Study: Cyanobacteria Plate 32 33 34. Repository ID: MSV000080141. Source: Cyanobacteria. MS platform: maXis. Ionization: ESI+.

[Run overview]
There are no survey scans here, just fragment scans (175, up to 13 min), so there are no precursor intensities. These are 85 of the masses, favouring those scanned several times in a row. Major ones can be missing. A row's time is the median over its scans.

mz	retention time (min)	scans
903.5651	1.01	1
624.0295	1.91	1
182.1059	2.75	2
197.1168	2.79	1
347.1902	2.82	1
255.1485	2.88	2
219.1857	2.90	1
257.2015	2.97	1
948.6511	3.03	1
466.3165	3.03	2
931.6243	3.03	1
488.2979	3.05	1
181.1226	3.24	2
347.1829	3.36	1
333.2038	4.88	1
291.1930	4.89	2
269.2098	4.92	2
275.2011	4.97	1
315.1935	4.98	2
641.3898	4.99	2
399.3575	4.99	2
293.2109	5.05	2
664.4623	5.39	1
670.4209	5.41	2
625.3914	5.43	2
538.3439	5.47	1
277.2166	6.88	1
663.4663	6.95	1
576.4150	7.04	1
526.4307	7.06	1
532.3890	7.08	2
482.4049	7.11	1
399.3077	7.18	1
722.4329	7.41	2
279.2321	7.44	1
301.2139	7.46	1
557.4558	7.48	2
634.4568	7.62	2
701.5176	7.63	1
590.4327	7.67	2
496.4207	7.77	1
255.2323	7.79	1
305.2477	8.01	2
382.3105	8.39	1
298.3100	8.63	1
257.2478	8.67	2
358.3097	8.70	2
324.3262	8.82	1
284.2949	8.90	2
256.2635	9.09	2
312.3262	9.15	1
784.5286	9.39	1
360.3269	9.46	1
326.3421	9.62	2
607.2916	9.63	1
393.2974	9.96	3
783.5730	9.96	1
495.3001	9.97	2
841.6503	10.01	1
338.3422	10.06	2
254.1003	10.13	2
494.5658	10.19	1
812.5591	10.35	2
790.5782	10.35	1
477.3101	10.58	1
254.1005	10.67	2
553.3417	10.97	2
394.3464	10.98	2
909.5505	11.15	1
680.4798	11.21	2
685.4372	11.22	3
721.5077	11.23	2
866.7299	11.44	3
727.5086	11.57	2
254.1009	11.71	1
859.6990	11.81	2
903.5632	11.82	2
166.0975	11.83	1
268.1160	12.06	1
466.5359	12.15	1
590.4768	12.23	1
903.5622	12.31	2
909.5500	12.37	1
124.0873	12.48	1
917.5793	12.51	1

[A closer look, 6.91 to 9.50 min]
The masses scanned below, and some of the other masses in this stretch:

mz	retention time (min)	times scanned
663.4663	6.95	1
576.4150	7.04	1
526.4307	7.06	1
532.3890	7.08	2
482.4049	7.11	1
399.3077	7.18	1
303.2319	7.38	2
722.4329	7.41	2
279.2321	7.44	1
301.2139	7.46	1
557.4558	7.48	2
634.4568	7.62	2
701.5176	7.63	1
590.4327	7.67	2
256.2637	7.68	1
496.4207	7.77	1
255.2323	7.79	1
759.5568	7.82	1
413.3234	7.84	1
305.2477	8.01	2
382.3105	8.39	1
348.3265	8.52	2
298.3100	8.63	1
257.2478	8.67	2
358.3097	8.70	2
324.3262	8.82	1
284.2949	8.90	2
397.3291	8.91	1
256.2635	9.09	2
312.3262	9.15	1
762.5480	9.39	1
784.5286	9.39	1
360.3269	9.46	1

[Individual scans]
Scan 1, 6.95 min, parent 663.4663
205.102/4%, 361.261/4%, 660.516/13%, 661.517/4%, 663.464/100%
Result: Composition C33H68NaO11+; not identified further. Another ion of the same compound would help confirm this.

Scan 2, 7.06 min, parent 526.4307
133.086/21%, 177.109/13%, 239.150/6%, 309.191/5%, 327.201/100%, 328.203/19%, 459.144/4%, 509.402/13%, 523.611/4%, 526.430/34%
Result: Likely formula C27H56O8 ([M+NH4]+, ion C27H60NO8+).
Fragment ions:
- 239.150 C10H23O6+
- 327.201 C14H31O8+
- 509.402 C27H57O8+ (NH3 lost)
- 526.430 C27H60NO8+ precursor

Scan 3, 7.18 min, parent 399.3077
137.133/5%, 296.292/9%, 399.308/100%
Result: Composition C21H44NaO5+; not identified further. Another ion of the same compound would help confirm this.

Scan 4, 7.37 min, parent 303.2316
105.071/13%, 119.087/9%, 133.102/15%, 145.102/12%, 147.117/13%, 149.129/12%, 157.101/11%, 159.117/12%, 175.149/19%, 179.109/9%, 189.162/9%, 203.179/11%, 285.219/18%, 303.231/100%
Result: Probably FA 20:5, C20H30O2, as [M+H]+.
Fragment ions:
- 105.071 C8H9+
- 133.102 C10H13+
- 145.102 C11H13+
- 147.117 C11H15+
- 157.101 C12H13+
- 159.117 C12H15+
- 175.149 C13H19+
- 203.179 C15H23+
- 285.219 C20H29O+ (H2O lost)
- 303.231 C20H31O2+ precursor

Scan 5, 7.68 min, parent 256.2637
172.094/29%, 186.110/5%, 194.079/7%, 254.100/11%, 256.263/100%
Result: Tentative composition C16H34NO+.

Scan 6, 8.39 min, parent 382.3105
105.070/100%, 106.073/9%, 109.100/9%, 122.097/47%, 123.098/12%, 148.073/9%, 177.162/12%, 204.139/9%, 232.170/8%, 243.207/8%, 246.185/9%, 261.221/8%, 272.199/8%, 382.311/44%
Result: Likely formula C26H39NO ([M+H]+, ion C26H40NO+).
Fragment ions:
- 105.070 C8H9+
- 122.097 C8H12N+
- 204.139 C13H18NO+
- 232.170 C15H22NO+
- 246.185 C16H24NO+
- 261.221 C18H29O+
- 272.199 C18H26NO+
- 382.311 C26H40NO+ precursor

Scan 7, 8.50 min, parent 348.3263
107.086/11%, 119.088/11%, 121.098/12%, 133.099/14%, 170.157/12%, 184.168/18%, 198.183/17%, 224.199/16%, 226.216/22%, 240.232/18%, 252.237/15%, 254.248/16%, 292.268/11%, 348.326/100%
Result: Tentative composition C23H42NO+.

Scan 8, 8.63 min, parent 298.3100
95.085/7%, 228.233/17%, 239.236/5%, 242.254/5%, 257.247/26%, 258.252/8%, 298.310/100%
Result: Composition C19H40NO+; not identified further.

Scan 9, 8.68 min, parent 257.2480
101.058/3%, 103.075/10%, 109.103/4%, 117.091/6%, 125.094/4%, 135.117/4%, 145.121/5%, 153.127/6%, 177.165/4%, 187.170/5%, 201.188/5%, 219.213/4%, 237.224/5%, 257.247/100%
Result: Composition C16H33O2+; not identified further. This scan alone may not settle the call.

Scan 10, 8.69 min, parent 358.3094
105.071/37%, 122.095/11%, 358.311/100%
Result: Tentative composition C24H40NO+. This scan alone may not settle the call.

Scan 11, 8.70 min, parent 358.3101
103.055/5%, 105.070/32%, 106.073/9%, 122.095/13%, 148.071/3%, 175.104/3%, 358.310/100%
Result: Tentative composition C24H40NO+. This scan alone may not settle the call.
Fragment ions:
- 103.055 C8H7+
- 105.070 C8H9+
- 358.310 C24H40NO+ precursor

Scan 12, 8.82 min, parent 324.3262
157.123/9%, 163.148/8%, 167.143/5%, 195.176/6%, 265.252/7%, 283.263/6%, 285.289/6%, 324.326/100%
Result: Tentative composition C21H42NO+. This scan alone may not settle the call.

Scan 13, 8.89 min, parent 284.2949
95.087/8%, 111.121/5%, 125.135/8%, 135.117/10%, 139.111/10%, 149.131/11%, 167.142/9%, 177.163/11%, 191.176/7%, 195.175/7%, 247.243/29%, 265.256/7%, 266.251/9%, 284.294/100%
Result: Tentative composition C18H38NO+. This scan alone may not settle the call.

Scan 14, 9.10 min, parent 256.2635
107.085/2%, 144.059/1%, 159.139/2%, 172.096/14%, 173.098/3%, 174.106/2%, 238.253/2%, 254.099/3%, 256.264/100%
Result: Tentative composition C16H34NO+.

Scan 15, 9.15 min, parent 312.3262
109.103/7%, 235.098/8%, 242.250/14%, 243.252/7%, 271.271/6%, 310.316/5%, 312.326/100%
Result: Tentative composition C20H42NO+.

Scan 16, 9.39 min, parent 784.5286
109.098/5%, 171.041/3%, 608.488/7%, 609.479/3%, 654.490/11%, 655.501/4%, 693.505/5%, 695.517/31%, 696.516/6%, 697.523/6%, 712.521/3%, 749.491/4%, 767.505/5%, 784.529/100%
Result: Neutral losses: NH3 to 767.505, H2O + NH3 to 749.491. Formula: undetermined. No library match.

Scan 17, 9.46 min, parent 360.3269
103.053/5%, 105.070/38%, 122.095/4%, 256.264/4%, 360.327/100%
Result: [M+H]+ of C24H41NO; probably C16 0 N-Acyl 2-phenylethylamine, CCCCCCCCCCCCCCCC(=O)NCCc1ccccc1 or a near isomer. Likely class: Fatty Acyls.
Fragment ions:
- 103.053 C8H7+
- 105.070 C8H9+
- 122.095 C8H12N+
- 256.264 C16H34NO+
- 360.327 C24H42NO+ precursor

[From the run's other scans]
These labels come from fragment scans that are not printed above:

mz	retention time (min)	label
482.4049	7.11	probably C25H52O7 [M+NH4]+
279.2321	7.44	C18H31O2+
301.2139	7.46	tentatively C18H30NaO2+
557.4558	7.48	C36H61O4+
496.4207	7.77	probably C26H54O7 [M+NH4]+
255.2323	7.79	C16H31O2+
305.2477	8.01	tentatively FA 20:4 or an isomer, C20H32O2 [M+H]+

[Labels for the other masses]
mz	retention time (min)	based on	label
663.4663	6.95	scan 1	probably C33H68NaO11+
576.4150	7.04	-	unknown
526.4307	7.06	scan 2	probably C27H56O8 [M+NH4]+
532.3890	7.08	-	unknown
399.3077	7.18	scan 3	probably C21H44NaO5+
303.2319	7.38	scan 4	likely FA 20:5, C20H30O2 [M+H]+
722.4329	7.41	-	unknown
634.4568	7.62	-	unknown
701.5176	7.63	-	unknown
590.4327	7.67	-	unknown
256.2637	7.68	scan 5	tentatively C16H34NO+
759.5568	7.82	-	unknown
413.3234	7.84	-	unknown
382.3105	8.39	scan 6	probably C26H39NO [M+H]+
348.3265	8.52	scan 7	tentatively C23H42NO+
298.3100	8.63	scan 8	probably C19H40NO+
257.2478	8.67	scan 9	probably C16H33O2+
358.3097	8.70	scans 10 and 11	tentatively C24H40NO+
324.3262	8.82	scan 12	tentatively C21H42NO+
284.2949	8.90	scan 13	tentatively C18H38NO+
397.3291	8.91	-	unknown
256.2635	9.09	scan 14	tentatively C16H34NO+
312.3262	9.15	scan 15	tentatively C20H42NO+
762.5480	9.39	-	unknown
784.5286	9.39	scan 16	unknown
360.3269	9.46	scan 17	likely C16 0 N-Acyl 2-phenylethylamine or an isomer, C24H41NO [M+H]+